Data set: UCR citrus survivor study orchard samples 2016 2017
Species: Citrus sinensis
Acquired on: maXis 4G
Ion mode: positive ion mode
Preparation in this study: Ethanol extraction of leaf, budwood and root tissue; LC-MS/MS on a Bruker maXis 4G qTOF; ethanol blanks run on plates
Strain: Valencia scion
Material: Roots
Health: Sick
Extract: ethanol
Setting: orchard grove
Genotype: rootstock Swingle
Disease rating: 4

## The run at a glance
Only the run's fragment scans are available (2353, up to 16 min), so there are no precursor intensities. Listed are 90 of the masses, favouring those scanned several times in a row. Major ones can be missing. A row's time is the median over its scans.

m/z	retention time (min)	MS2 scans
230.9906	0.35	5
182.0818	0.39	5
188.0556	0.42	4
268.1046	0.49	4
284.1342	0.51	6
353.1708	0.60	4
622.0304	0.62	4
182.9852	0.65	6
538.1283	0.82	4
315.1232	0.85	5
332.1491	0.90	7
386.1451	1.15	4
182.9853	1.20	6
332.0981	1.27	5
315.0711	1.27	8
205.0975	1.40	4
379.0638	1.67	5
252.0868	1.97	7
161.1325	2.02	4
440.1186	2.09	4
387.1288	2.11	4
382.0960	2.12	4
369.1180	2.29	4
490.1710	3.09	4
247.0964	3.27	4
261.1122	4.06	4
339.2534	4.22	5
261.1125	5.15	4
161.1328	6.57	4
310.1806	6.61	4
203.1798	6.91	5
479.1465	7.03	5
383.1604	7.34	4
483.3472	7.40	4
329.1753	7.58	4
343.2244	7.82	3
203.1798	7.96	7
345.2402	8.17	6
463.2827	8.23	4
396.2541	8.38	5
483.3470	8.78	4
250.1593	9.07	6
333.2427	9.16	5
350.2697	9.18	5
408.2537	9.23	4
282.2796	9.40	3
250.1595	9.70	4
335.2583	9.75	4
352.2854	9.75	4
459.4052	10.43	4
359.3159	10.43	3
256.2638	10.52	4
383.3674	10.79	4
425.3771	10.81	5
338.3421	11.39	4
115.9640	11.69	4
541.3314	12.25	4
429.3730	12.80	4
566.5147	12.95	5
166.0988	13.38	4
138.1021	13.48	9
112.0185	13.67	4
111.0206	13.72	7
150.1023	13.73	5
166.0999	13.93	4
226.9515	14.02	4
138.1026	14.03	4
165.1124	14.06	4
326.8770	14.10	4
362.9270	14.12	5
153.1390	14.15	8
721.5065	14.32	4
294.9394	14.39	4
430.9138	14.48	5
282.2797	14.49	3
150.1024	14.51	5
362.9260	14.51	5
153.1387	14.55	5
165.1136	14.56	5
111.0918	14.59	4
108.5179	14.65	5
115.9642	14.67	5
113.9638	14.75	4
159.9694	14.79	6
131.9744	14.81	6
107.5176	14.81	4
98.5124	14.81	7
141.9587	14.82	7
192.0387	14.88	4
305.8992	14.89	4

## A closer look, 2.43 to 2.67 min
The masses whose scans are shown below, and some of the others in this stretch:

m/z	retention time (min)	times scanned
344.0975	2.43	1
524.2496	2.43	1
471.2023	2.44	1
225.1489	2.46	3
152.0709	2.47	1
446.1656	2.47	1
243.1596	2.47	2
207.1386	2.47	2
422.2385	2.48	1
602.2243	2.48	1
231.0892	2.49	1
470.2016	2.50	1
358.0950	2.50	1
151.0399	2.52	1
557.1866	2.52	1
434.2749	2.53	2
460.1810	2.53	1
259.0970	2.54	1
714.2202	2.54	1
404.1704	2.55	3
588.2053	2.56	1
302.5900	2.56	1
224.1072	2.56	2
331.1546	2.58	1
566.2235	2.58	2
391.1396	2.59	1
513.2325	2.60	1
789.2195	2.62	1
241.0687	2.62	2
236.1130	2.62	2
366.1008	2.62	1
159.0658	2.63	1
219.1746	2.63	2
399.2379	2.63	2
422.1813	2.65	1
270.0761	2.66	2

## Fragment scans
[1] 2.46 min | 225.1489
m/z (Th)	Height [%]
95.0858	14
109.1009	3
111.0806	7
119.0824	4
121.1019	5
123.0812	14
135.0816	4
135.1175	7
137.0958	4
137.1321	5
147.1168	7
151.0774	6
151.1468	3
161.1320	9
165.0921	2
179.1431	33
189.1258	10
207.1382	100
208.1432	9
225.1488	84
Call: Likely formula C13H20O3 ([M+H]+, ion C13H21O3+).
Assigned peaks: m/z 225.1488 C13H21O3+ precursor; m/z 207.1382 C13H19O2+ loss of H2O; m/z 179.1431 C12H19O+ loss of CH2O2; m/z 161.1320 C12H17+ loss of CH2O2 + H2O; m/z 147.1168 C11H15+ loss of C2H6O3; m/z 137.1321 C10H17+ loss of C3H4O3; m/z 137.0958 C9H13O+ loss of C4H8O2; m/z 135.1175 C10H15+ loss of C3H6O3; m/z 135.0816 C9H11O+ loss of C4H10O2; m/z 123.0812 C8H11O+; m/z 121.1019 C9H13+; m/z 111.0806 C7H11O+; m/z 95.0858 C7H11+

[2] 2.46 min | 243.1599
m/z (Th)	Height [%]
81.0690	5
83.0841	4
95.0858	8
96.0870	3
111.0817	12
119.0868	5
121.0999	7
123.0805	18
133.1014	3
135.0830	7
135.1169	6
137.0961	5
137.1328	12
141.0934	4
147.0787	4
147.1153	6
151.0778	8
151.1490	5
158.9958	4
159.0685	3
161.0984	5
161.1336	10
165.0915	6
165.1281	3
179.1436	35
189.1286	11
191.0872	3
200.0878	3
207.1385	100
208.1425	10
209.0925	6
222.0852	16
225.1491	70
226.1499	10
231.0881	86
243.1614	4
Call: Likely formula C13H22O4 ([M+H]+, ion C13H23O4+).
Assigned peaks: m/z 243.1614 C13H23O4+ precursor; m/z 225.1491 C13H21O3+ loss of H2O; m/z 207.1385 C13H19O2+ loss of 2 H2O; m/z 189.1286 C13H17O+ loss of 3 H2O; m/z 179.1436 C12H19O+ loss of CH2O2 + H2O; m/z 165.0915 C10H13O2+; m/z 161.1336 C12H17+; m/z 151.1490 C11H19+ loss of C2H4O4; m/z 137.1328 C10H17+; m/z 137.0961 C9H13O+; m/z 135.1169 C10H15+; m/z 123.0805 C8H11O+; m/z 95.0858 C7H11+

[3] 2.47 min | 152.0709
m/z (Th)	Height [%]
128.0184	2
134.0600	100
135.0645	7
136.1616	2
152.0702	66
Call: Likely N-Methylanthranilic Acid, CNc1ccccc1C(=O)O (C8H9NO2, [M+H]+).
Assigned peaks: m/z 152.0702 C8H10NO2+ precursor; m/z 134.0600 C8H8NO+ loss of H2O
Candidates for C8H9NO2 [M+H]+, with the chance of each: 80% N-Methylanthranilic Acid, CNc1ccccc1C(=O)O; 5% 1,3-dihydroindole-2,2-diol, OC1(O)Cc2ccccc2N1; 15% other

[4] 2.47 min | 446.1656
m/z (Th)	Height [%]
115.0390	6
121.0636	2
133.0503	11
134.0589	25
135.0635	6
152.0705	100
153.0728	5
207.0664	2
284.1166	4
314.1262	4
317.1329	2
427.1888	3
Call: Likely formula C19H27NO11 ([M+H]+, ion C19H28NO11+). This scan alone may not settle the call.
Assigned peaks: m/z 152.0705 C8H10NO2+; m/z 133.0503 C5H9O4+; m/z 115.0390 C5H7O3+

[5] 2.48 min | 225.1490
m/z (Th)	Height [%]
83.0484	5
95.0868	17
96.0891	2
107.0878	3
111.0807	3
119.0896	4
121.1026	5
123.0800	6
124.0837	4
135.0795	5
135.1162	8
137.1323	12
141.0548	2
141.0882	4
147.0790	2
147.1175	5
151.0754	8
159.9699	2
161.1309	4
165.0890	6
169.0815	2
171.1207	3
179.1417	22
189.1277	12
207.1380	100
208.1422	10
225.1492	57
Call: Elutes with scan 2, and the two masses fit one molecule, C13H22O4, as [M+H]+ there and [M+H-H2O]+ here. The ion is then C13H21O3+.
Assigned peaks: m/z 225.1492 C13H21O3+ precursor; m/z 207.1380 C13H19O2+ loss of H2O; m/z 189.1277 C13H17O+ loss of 2 H2O; m/z 151.0754 C9H11O2+ loss of C4H10O; m/z 147.1175 C11H15+ loss of C2H6O3; m/z 137.1323 C10H17+ loss of C3H4O3; m/z 135.1162 C10H15+ loss of C3H6O3; m/z 123.0800 C8H11O+; m/z 83.0484 C5H7O+

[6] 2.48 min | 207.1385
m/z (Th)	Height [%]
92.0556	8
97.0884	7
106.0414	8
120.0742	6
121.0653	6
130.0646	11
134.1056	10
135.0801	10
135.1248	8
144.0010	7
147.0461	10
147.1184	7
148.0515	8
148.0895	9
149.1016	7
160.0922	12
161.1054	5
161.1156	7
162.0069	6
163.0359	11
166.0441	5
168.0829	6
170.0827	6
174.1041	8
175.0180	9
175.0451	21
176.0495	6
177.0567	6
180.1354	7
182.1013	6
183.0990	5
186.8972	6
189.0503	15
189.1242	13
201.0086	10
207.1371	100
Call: Comes out with scan 1, and together they fit one molecule, C13H20O3, as [M+H]+ there and [M+H-H2O]+ here. That would make the ion C13H19O2+.

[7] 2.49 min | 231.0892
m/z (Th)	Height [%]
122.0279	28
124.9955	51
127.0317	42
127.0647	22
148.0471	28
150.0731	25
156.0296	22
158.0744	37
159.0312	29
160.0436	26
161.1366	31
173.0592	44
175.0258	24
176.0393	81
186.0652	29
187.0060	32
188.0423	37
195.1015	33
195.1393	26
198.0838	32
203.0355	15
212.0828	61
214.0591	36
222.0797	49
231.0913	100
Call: Neutral losses: C4H8 to 175.0258.

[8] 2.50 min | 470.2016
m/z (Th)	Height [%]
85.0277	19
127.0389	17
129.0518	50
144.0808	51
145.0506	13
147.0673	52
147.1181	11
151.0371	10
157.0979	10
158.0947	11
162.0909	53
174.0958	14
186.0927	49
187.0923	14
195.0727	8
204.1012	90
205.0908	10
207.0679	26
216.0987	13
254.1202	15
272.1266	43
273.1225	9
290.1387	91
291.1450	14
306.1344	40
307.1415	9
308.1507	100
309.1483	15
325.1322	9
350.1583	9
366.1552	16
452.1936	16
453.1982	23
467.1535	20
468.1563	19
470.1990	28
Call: Likely formula C22H31NO10 ([M+H]+, ion C22H32NO10+).
Assigned peaks: m/z 366.1552 C18H24NO7+; m/z 309.1483 C20H21O3+; m/z 306.1344 C16H20NO5+; m/z 290.1387 C16H20NO4+; m/z 272.1266 C13H20O6+•; m/z 207.0679 C14H9NO+•; m/z 204.1012 C12H14NO2+; m/z 162.0909 C10H12NO+; m/z 147.0673 C9H9NO+•; m/z 145.0506 C6H9O4+; m/z 144.0808 C10H10N+; m/z 127.0389 C6H7O3+; m/z 85.0277 C4H5O2+

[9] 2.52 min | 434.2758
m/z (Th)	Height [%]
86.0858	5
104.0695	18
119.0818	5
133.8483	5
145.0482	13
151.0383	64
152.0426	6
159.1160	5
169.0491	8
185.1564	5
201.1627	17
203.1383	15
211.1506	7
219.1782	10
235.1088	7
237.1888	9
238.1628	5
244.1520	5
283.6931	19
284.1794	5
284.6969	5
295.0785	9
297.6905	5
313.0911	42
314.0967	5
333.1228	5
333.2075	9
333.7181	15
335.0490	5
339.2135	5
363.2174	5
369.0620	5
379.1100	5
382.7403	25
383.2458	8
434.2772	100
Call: Ion formula probably C21H40NO8+. This ion alone may not settle the call.

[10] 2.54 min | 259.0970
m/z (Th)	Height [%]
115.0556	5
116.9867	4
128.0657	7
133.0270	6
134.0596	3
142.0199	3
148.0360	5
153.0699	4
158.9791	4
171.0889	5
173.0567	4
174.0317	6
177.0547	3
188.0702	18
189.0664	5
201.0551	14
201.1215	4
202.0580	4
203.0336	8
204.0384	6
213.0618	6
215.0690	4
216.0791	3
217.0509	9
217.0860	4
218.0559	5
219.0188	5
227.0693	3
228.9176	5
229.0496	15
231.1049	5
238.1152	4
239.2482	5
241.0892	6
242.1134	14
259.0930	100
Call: Neutral losses: C2H2O to 217.0860, C3H6 to 217.0509, C4H8 to 203.0336.

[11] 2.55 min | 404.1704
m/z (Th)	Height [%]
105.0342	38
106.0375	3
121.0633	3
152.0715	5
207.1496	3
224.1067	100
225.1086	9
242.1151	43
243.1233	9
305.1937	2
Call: Likely formula C21H25NO7 ([M+H]+, ion C21H26NO7+).
Assigned peaks: m/z 243.1233 C12H19O5+; m/z 242.1151 C12H18O5+•; m/z 224.1067 C15H14NO+; m/z 152.0715 C8H10NO2+; m/z 105.0342 C7H5O+
Candidates for C21H25NO7 [M+H]+, with the chance of each: 50% O=C(NCC(OC1OC(CO)C(O)C(O)C1O)c1ccccc1)c1ccccc1; 50% other

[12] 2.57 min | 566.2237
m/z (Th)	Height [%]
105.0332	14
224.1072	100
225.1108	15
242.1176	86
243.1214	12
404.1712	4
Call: Likely formula C27H35NO12 ([M+H]+, ion C27H36NO12+).
Assigned peaks: m/z 242.1176 C15H16NO2+; m/z 224.1072 C15H14NO+; m/z 105.0332 C7H5O+

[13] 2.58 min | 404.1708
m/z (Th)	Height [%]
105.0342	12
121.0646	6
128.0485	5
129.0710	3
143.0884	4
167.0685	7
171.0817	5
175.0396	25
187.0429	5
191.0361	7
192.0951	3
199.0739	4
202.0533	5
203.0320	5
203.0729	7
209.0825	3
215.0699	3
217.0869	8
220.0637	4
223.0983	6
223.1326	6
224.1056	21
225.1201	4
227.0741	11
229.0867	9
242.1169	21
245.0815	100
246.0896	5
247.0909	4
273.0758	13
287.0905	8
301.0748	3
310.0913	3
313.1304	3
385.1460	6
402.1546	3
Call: Likely formula C21H25NO7 ([M+H]+, ion C21H26NO7+).
Assigned peaks: m/z 273.0758 C15H13O5+; m/z 245.0815 C14H13O4+; m/z 242.1169 C15H16NO2+; m/z 229.0867 C14H13O3+; m/z 223.1326 C13H19O3+; m/z 217.0869 C13H13O3+; m/z 175.0396 C10H7O3+; m/z 121.0646 C8H9O+; m/z 105.0342 C7H5O+
Candidates for C21H25NO7 [M+H]+, with the chance of each: 49% O=C(NCC(OC1OC(CO)C(O)C(O)C1O)c1ccccc1)c1ccccc1; 51% other

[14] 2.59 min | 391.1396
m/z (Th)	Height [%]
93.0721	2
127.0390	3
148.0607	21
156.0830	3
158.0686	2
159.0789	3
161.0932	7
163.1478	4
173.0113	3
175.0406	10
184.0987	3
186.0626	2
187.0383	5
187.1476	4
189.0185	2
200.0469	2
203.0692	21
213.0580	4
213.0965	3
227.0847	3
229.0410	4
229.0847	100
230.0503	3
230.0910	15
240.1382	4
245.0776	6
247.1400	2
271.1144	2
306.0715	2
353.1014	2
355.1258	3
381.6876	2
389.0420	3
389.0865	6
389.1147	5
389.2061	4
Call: Likely formula C20H22O8 ([M+H]+, ion C20H23O8+).

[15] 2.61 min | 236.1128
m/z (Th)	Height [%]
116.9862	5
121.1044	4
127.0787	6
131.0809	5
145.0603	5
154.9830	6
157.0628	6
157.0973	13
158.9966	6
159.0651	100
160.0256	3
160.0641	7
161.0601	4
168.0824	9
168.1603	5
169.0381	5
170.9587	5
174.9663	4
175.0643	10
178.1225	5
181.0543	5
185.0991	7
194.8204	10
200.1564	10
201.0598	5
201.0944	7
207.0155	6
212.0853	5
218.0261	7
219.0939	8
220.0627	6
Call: Likely triacetin, CC(=O)OCC(COC(C)=O)OC(C)=O (C9H14O6, [M+NH4]+). This scan alone may not settle the call.
Assigned peaks: m/z 159.0651 C7H11O4+ loss of C2H7NO2
Candidates for C9H14O6 [M+NH4]+, with the chance of each: 83% triacetin, CC(=O)OCC(COC(C)=O)OC(C)=O; 17% other

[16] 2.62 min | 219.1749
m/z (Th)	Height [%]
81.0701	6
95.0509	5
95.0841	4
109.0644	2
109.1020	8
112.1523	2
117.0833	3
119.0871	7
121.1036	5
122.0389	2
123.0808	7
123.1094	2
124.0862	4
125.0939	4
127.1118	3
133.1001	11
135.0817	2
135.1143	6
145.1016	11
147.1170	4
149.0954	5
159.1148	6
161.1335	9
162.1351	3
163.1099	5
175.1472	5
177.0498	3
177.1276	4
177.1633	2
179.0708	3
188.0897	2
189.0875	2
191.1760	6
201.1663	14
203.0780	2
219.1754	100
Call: The ion is C15H23O+.

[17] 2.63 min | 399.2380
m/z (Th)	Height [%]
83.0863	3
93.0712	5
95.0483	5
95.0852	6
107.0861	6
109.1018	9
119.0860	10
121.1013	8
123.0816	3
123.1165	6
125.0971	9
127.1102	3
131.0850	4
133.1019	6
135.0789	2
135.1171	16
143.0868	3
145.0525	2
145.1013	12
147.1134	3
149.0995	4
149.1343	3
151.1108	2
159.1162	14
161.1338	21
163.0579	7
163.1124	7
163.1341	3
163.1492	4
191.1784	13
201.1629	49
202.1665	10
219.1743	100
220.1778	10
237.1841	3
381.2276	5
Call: Likely formula C21H34O7 ([M+H]+, ion C21H35O7+).
Assigned peaks: m/z 381.2276 C21H33O6+ loss of H2O; m/z 219.1743 C15H23O+; m/z 163.1492 C12H19+; m/z 163.1124 C11H15O+; m/z 159.1162 C12H15+; m/z 145.1013 C11H13+; m/z 135.1171 C10H15+; m/z 133.1019 C10H13+; m/z 131.0850 C10H11+; m/z 125.0971 C8H13O+; m/z 123.1165 C9H15+; m/z 121.1013 C9H13+; m/z 119.0860 C9H11+; m/z 109.1018 C8H13+; m/z 107.0861 C8H11+; m/z 95.0852 C7H11+; m/z 95.0483 C6H7O+

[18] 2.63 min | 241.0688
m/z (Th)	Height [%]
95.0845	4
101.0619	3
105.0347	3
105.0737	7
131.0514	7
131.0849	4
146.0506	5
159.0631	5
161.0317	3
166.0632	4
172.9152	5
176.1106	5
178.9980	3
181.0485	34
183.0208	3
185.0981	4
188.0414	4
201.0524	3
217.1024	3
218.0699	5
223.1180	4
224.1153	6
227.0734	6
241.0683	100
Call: Appears at about the same time as scan 15, and the two masses fit one molecule, C9H14O6, as [M+NH4]+ there and [M+Na]+ here. The ion is then C9H14NaO6+.

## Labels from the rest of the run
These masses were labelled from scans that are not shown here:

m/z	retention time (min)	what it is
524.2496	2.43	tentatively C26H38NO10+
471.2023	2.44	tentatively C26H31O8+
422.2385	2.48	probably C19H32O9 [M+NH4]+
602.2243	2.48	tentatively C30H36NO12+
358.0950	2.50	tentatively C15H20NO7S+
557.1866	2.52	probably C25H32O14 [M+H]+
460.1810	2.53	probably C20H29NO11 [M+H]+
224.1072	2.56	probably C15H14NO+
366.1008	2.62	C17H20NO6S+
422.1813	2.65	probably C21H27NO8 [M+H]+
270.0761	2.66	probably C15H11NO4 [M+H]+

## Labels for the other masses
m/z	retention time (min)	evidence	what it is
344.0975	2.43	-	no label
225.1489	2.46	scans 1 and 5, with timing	probably [M+H-H2O]+ of the molecule that gives 243.1596 (C13H22O4)
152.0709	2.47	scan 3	likely N-Methylanthranilic Acid, C8H9NO2 [M+H]+
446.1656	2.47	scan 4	probably C19H27NO11 [M+H]+
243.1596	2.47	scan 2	probably C13H22O4 [M+H]+
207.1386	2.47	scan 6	probably C13H19O2+
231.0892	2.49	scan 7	no label
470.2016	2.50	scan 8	probably C22H31NO10 [M+H]+
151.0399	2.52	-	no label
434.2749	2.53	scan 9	tentatively C21H40NO8+
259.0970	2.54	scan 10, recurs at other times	no label (perhaps background, or a peak's tail)
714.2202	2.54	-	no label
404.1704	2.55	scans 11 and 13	probably C21H25NO7 [M+H]+
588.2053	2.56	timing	probably [M+Na]+ of the molecule that gives 566.2235 (C27H35NO12)
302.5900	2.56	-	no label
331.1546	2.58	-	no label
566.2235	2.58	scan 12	probably C27H35NO12 [M+H]+
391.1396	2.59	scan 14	probably C20H22O8 [M+H]+
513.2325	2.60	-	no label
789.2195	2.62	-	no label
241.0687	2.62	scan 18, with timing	probably [M+Na]+ of the molecule that gives 236.1130 (likely triacetin)
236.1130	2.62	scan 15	likely triacetin, C9H14O6 [M+NH4]+
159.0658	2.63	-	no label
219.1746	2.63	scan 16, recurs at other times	probably C15H23O+ (perhaps background, or a peak's tail)
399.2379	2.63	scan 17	probably C21H34O7 [M+H]+

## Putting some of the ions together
- At 2.47 min, 2 masses probably come from one molecule, C13H22O4: 243.1596 [M+H]+ and 225.1489 [M+H-H2O]+.
- At 2.58 min, 2 masses probably come from one molecule, C27H35NO12: 566.2235 [M+H]+ and 588.2053 [M+Na]+.
- At 2.62 min, 2 masses probably come from one molecule, likely triacetin (C9H14O6): 236.1130 [M+NH4]+ and 241.0687 [M+Na]+.